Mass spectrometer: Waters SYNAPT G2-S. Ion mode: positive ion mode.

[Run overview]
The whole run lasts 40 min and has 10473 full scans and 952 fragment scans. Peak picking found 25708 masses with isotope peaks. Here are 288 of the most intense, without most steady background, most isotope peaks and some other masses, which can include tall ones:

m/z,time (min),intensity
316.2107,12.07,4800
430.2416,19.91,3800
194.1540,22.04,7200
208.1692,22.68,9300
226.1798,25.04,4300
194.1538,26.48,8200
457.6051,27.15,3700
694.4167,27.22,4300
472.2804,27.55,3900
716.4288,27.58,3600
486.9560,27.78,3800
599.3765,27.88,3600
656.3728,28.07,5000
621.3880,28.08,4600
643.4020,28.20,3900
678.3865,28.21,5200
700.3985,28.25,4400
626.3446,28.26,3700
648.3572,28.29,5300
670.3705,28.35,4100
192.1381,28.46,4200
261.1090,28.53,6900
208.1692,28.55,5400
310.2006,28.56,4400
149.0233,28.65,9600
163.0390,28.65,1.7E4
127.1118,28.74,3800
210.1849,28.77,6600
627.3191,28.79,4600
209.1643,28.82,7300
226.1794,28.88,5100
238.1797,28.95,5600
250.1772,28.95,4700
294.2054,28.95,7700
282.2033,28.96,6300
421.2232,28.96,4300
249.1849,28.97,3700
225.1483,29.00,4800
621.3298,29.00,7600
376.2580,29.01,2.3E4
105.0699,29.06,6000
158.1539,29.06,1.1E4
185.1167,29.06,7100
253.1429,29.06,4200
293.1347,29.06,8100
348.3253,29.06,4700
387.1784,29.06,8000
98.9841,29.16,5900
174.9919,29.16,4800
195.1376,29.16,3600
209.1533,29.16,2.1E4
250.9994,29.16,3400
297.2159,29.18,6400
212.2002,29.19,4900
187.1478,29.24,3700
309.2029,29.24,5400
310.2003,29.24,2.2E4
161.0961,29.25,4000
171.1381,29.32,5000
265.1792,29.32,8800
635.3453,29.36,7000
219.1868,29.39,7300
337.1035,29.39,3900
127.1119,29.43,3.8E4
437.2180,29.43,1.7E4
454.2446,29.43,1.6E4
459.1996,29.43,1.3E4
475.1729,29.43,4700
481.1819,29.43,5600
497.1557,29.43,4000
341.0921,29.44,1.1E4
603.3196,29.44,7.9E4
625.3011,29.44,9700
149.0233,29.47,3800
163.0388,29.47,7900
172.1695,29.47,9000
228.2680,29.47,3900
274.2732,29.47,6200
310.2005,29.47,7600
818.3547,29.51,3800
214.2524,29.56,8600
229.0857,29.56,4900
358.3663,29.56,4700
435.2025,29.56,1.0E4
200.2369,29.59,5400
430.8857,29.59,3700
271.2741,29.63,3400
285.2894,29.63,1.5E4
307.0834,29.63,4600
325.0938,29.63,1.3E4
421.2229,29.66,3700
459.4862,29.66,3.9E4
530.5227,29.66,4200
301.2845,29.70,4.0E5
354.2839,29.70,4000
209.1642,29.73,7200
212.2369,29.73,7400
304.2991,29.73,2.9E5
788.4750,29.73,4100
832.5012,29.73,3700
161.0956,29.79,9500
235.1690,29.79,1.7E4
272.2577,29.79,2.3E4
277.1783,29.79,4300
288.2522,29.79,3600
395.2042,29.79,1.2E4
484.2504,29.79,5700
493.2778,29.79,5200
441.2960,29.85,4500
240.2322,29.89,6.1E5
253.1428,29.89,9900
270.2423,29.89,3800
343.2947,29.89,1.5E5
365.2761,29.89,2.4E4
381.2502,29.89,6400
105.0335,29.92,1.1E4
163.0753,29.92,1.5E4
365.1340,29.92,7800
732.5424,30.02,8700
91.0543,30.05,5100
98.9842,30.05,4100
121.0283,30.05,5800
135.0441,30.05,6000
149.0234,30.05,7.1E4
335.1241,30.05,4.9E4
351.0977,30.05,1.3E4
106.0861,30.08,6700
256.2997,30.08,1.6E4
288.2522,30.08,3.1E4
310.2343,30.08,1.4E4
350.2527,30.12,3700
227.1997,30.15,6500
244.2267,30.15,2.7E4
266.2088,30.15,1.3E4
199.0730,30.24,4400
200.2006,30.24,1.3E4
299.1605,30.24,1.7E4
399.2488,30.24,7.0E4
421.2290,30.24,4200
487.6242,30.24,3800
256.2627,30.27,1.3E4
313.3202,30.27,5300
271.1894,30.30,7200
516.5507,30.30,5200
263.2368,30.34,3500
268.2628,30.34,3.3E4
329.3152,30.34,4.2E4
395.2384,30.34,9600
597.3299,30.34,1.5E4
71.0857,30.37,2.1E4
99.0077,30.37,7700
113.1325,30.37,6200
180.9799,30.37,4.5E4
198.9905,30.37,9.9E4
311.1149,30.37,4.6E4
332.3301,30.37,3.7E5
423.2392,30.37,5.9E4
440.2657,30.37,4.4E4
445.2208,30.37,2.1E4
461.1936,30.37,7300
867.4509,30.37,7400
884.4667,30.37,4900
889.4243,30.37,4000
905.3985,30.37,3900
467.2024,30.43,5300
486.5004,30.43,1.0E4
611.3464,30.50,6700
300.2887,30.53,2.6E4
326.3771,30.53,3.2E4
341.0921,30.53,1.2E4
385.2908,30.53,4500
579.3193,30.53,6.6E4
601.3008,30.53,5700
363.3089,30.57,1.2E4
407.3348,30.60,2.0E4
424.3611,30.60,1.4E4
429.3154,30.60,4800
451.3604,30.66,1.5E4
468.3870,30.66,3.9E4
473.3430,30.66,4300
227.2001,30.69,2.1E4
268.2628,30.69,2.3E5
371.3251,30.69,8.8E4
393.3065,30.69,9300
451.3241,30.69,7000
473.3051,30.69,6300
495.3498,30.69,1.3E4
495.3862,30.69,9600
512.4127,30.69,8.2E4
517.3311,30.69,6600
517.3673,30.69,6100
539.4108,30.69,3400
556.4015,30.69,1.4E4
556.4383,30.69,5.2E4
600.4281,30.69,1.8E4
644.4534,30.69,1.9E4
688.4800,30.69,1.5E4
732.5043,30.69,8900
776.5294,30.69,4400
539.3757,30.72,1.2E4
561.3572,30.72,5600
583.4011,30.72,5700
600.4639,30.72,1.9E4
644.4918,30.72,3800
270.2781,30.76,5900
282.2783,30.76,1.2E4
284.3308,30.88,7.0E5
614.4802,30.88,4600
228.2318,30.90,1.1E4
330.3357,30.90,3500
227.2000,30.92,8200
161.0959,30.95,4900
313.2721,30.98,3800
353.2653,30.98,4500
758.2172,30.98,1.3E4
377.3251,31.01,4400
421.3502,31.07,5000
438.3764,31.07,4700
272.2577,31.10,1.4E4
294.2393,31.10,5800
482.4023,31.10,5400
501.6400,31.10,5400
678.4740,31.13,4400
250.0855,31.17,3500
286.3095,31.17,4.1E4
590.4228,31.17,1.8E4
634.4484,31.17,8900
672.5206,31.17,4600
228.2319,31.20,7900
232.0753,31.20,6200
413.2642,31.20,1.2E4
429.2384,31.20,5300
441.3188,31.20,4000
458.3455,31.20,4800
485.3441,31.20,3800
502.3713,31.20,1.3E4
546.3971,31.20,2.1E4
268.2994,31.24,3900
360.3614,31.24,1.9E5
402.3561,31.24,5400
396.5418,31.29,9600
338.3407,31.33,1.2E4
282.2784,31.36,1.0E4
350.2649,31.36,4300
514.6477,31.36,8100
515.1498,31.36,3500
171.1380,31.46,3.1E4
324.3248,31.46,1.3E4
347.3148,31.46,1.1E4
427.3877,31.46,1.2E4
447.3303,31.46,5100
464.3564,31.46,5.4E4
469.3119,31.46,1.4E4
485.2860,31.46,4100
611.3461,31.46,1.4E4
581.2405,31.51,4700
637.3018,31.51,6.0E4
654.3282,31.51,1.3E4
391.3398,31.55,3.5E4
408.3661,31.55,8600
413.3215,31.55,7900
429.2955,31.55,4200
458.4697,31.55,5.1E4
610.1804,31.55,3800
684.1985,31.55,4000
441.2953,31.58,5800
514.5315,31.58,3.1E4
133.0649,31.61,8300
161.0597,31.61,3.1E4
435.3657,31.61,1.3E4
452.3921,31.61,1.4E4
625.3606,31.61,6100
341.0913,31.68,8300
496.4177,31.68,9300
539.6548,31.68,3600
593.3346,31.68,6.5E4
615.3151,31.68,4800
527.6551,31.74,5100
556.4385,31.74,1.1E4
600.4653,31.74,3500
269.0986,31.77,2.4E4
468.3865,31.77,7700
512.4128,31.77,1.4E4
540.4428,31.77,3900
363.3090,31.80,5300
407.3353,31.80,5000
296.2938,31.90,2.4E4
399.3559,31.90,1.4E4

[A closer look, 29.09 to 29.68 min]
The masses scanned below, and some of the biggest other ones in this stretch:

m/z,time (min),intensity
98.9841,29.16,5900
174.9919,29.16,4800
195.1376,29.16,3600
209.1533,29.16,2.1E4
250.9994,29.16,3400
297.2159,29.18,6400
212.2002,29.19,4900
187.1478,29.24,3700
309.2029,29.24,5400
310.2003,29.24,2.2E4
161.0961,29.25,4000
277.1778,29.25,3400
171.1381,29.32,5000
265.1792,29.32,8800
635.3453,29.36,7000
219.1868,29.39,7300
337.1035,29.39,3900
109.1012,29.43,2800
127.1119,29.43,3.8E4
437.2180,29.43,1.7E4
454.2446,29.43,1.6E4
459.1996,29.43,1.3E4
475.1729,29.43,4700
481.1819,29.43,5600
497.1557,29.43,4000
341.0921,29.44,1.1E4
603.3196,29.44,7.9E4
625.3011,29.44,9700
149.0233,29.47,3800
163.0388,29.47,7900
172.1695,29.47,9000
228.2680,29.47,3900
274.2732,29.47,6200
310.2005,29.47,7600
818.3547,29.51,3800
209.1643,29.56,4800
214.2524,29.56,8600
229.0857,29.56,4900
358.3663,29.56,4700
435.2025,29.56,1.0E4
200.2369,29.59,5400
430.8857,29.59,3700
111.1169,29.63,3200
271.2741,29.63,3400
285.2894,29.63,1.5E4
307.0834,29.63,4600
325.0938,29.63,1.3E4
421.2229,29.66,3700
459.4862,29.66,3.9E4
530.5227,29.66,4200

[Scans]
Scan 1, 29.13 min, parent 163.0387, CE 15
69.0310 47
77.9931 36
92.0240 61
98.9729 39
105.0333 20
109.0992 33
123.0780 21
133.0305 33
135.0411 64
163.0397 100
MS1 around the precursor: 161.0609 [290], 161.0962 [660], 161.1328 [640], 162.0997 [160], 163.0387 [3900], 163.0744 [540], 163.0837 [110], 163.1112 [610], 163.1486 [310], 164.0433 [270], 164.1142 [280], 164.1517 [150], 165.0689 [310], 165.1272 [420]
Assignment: Best ion formula, uncertain: C9H7O3+.

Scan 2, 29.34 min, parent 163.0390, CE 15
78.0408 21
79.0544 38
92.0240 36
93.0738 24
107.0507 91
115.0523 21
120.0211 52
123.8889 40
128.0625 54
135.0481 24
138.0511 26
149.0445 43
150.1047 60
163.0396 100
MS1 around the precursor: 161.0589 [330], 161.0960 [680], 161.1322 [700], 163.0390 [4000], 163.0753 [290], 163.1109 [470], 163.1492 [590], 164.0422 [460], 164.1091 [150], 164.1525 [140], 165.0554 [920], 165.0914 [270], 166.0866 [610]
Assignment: Best ion formula, uncertain: C9H7O3+. This scan alone may not settle the call. Some main peaks are unassigned, so the spectrum may be mixed.

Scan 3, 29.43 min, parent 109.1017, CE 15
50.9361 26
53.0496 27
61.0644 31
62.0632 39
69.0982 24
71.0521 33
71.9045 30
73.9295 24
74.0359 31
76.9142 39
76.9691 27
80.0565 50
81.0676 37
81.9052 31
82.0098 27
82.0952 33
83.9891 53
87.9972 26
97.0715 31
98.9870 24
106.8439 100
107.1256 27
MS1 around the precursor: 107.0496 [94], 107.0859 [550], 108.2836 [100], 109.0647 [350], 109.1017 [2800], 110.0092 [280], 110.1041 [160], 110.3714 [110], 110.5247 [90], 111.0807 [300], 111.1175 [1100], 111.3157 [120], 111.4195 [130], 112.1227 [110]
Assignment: Formula: undetermined. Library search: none.

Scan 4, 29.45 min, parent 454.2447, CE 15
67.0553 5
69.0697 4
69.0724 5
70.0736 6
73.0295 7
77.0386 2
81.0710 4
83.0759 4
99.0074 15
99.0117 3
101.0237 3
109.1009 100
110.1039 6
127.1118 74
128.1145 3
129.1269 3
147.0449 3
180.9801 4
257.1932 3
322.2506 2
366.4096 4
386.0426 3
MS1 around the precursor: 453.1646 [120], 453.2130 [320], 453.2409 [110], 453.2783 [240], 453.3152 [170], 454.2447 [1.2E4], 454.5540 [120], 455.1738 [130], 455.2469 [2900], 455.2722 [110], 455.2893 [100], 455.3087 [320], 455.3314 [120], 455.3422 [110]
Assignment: Small ions: 73.0295 C3H5O2+, 67.0553 C5H7+. Formula candidates: C20H40NO8S+, score 0.27. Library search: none.

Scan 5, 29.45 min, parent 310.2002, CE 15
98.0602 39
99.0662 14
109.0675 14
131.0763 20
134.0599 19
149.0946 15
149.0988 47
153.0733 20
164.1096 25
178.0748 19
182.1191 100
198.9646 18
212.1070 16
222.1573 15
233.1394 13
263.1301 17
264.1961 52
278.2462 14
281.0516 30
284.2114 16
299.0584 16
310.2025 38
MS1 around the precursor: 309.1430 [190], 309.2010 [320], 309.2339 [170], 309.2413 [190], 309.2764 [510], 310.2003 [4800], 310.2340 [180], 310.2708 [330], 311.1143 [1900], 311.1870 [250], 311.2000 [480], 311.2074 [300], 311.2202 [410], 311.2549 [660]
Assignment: Mass differences fit CH2O2 to 264.1961. Formula: undetermined. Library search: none.

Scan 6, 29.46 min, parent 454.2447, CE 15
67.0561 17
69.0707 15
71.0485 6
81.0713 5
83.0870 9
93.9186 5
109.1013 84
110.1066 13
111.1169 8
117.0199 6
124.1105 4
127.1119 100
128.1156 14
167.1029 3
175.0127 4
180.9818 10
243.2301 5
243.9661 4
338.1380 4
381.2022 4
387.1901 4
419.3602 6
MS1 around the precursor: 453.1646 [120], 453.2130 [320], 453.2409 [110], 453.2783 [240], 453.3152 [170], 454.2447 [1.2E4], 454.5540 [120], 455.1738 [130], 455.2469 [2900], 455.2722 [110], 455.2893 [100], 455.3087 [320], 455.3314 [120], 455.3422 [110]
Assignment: Small ions: 111.1169 C8H15+, 109.1013 C8H13+, 83.0870 C6H11+, 81.0713 C6H9+, 69.0707 C5H9+. Formula: undetermined. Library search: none.

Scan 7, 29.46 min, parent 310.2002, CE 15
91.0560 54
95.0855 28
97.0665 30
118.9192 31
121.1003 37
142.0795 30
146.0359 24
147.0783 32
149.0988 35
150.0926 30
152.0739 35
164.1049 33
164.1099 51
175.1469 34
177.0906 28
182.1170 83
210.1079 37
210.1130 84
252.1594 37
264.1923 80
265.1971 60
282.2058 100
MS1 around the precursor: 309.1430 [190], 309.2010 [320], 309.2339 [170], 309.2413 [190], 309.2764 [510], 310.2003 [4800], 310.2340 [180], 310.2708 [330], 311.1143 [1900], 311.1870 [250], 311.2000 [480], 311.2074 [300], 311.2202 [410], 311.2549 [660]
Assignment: Mass differences fit CO to 282.2058, CH2O2 to 264.1923. Best ion formula, uncertain: C17H28NO4+.

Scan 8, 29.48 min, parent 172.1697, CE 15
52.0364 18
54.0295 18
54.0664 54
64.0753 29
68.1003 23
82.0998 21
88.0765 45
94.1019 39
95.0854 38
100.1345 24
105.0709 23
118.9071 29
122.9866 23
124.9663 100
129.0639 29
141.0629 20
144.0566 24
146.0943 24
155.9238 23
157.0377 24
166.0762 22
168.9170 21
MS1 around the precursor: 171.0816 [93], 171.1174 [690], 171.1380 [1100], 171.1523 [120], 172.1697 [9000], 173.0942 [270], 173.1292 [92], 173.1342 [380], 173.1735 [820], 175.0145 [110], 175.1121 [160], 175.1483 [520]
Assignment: Small ions: 88.0765 C4H10NO+. Formula: undetermined. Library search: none.

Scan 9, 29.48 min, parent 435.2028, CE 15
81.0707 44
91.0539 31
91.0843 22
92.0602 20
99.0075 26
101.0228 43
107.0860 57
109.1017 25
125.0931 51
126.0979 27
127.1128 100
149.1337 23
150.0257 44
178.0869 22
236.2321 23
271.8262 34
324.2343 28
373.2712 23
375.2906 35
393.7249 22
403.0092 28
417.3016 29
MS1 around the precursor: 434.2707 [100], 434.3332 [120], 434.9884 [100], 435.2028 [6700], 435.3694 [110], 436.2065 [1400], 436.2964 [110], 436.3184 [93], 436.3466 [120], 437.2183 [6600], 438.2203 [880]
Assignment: Small ions: 149.1337 C11H17+, 127.1128 C8H15O+, 109.1017 C8H13+, 107.0860 C8H11+, 81.0707 C6H9+. Formula: undetermined. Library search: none.

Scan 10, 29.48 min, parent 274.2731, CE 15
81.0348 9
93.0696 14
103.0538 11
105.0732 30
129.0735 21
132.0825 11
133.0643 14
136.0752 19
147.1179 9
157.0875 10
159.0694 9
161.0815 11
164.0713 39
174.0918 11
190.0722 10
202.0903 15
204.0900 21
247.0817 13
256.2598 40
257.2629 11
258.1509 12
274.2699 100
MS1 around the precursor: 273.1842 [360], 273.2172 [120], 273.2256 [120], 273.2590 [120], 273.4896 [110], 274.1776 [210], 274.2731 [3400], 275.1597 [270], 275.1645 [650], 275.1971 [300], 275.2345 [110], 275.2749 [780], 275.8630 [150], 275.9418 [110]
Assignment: Mass differences fit H2O to 256.2598. Best ion formula, uncertain: C16H36NO2+. This spectrum alone may not be enough to confirm it.

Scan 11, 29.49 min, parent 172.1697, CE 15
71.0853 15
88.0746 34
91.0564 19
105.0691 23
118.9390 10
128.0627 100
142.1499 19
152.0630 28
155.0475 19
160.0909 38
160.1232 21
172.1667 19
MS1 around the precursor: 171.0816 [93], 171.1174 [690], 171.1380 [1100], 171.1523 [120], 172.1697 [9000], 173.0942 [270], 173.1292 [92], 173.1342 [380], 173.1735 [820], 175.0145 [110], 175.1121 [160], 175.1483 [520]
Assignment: Small ions: 88.0746 C4H10NO+, 71.0853 C5H11+. Formula: undetermined. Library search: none.

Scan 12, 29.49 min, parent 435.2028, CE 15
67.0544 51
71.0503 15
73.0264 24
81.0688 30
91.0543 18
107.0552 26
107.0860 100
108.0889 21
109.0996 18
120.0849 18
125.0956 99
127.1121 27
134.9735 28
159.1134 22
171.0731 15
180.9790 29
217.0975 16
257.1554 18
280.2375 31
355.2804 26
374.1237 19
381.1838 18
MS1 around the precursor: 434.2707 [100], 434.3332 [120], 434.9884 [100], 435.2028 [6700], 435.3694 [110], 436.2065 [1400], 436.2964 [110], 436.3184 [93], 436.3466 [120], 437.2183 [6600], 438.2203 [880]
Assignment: Small ions: 107.0860 C8H11+, 73.0264 C3H5O2+, 67.0544 C5H7+. Formula: undetermined. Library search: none.

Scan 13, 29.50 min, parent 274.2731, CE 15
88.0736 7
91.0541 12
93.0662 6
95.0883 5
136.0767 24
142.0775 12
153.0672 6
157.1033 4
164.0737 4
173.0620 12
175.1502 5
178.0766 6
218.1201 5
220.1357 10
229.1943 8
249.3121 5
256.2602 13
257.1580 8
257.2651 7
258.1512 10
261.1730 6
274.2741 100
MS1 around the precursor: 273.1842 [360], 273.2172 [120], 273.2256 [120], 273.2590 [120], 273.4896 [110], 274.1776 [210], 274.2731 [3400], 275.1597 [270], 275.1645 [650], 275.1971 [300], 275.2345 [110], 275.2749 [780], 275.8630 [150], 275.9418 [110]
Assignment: Mass differences fit H2O to 256.2602. Best ion formula, uncertain: C16H36NO2+. This spectrum alone may not be enough to confirm it.

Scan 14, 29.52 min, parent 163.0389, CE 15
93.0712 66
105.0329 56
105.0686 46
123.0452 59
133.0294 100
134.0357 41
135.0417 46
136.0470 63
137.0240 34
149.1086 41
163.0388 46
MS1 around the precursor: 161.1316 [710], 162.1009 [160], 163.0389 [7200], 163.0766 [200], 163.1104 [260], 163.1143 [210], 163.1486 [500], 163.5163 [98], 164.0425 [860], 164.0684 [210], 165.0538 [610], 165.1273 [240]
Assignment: Mass differences fit CH2O to 133.0294. Best ion formula, uncertain: C9H7O3+.
Candidates for C9H6O3 [M+H]+, with the chance of each: c1cc2cocc2c2c1OCO2: 5%; furo[3,4-f][1,3]benzodioxole, c1occ2cc3c(cc12)OCO3: 4%; C#Cc1cc2c(cc1O)OCO2 (in silico): 3%; other: 88%

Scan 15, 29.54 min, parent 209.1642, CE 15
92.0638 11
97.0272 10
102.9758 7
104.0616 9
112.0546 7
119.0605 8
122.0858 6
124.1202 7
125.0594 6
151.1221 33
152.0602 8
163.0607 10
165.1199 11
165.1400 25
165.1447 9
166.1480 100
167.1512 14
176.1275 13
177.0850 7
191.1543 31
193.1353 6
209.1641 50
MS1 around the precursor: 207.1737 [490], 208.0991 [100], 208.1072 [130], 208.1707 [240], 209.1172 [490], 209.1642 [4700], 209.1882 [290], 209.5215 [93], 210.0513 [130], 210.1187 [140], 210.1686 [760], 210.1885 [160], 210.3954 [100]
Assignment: Mass differences fit H2O to 191.1543. Formula: undetermined. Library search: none.

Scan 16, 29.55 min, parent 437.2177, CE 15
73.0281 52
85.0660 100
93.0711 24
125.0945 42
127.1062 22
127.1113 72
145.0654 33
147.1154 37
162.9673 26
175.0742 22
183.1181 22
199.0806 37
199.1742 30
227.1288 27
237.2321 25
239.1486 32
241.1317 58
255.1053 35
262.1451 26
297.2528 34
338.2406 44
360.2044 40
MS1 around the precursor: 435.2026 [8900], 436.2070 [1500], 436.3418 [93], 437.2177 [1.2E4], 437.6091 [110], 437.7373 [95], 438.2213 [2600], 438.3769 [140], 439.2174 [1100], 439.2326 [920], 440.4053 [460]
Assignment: Small ions: 93.0711 C7H9+, 85.0660 C5H9O+, 73.0281 C3H5O2+. Formula: undetermined. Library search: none.

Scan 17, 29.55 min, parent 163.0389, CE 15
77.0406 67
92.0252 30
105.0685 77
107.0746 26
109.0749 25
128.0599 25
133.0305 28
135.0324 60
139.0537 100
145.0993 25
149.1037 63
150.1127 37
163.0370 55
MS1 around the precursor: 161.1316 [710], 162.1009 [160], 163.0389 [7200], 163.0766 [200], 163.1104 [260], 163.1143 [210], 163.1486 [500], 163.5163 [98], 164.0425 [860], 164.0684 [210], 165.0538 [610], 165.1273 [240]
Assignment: Best ion formula, uncertain: C9H7O3+. This scan alone may not settle the call. Some main peaks are unassigned, so the spectrum may be mixed.

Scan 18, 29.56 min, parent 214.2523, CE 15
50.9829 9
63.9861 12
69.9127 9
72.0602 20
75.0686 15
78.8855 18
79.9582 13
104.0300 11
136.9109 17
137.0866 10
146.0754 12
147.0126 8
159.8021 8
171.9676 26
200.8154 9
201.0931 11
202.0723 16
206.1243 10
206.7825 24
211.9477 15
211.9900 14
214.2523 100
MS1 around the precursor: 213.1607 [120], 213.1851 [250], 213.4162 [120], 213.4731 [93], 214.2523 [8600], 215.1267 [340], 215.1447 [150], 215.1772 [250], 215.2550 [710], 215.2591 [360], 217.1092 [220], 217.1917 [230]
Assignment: Best ion formula, uncertain: C14H32N+. Some main peaks are unassigned, so the spectrum may be mixed.

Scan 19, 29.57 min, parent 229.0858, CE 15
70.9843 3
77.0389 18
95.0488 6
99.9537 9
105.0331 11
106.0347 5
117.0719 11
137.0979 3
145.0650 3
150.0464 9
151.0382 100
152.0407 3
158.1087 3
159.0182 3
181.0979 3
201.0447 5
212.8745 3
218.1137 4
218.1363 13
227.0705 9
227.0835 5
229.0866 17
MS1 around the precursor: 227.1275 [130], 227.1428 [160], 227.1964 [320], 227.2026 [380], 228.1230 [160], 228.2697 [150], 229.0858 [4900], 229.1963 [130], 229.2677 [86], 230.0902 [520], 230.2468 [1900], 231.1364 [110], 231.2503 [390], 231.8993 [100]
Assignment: Mass differences fit C6H6 to 151.0382. Ion C14H13O3+, likely [M+H]+ of C14H12O3; structure open. Likely class: Benzene and substituted derivatives.
Candidates for C14H12O3 [M+H]+, with the chance of each: oxybenzone, COc1ccc(C(=O)c2ccccc2)c(O)c1: 24%; other: 76%

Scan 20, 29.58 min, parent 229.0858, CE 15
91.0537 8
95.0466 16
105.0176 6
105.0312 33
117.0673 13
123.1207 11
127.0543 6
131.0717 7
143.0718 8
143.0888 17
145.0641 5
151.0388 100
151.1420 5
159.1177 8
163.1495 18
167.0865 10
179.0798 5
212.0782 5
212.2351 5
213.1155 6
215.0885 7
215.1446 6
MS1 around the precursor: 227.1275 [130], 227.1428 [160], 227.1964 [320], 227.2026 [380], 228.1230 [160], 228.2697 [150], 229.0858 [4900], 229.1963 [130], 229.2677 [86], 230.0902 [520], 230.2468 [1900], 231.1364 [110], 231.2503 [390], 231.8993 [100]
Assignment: Mass differences fit C6H6 to 151.0388. Ion C14H13O3+, likely [M+H]+ of C14H12O3; structure open.
Candidates for C14H12O3 [M+H]+, with the chance of each: Salicylic acid p-tolyl ester, Cc1ccc(OC(=O)c2ccccc2O)cc1: 13%; oxybenzone, COc1ccc(C(=O)c2ccccc2)c(O)c1: 12%; other: 75%

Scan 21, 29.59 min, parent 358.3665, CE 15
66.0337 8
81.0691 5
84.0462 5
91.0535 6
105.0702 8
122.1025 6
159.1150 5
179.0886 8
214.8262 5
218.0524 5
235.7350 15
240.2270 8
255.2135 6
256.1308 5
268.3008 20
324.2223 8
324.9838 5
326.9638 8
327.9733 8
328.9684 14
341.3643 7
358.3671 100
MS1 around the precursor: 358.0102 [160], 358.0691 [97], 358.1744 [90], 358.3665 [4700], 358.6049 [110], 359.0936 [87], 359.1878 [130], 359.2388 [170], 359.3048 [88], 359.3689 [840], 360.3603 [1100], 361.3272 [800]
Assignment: Formula: undetermined. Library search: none.

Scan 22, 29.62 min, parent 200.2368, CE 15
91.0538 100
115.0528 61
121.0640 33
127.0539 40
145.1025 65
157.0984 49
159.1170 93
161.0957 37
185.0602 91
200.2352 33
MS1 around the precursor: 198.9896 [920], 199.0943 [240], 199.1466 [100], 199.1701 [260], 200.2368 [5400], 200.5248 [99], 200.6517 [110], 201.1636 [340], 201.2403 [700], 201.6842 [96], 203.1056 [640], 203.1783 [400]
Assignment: Best ion formula, uncertain: C13H30N+. Some main peaks are unassigned, so the spectrum may be mixed.

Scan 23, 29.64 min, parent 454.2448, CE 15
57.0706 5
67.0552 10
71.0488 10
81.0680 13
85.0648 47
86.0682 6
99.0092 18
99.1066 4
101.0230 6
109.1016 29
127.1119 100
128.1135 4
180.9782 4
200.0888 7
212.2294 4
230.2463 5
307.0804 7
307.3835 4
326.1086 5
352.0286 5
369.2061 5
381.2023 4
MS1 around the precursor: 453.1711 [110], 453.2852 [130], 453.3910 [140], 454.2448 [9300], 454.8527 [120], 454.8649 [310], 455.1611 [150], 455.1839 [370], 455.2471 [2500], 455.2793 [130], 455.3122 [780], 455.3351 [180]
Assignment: Small ions: 109.1016 C8H13+, 99.0092 C4H3O3+, 67.0552 C5H7+, 57.0706 C4H9+. Formula candidates: C23H36NO8+, score 0.41; C20H40NO8S+, score 0.18. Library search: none.

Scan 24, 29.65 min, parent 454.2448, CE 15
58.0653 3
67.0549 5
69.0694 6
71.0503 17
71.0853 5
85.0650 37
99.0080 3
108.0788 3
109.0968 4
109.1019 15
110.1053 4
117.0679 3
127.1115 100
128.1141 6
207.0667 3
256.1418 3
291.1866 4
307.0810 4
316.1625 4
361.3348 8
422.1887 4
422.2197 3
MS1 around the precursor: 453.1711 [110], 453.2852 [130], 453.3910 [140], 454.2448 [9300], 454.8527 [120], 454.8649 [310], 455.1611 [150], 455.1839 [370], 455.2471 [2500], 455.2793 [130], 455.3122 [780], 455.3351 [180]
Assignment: Small ions: 109.1019 C8H13+, 71.0853 C5H11+, 69.0694 C5H9+, 67.0549 C5H7+. Formula candidates: C23H36NO8+, score 0.40. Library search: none.

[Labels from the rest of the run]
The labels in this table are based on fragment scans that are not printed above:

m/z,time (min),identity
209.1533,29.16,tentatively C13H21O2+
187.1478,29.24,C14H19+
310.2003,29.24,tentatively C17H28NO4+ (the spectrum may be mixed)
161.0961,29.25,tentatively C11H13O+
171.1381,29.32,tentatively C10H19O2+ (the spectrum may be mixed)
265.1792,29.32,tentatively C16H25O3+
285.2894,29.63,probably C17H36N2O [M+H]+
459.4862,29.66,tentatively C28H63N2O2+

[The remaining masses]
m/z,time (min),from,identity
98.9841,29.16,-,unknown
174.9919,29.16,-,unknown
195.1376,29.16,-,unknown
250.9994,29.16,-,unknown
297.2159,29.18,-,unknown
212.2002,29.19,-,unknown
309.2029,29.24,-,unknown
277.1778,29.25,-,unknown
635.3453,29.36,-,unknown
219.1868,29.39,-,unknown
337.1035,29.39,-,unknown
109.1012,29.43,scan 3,unknown
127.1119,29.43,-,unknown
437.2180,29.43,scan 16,unknown
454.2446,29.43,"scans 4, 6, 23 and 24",unknown
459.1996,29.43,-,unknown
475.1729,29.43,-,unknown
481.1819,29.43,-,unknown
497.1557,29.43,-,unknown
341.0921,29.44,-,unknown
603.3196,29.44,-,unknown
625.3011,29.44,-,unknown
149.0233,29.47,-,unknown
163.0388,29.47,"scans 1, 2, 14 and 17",tentatively C9H7O3+
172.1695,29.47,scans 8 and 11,unknown
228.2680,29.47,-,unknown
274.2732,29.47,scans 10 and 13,tentatively C16H36NO2+
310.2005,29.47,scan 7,tentatively C17H28NO4+
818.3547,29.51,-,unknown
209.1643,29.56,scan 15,unknown
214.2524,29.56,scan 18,tentatively C14H32N+ (the spectrum may be mixed)
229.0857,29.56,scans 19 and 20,probably C14H12O3 [M+H]+
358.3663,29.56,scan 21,unknown
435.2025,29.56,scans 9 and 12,unknown
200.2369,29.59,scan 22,tentatively C13H30N+ (the spectrum may be mixed)
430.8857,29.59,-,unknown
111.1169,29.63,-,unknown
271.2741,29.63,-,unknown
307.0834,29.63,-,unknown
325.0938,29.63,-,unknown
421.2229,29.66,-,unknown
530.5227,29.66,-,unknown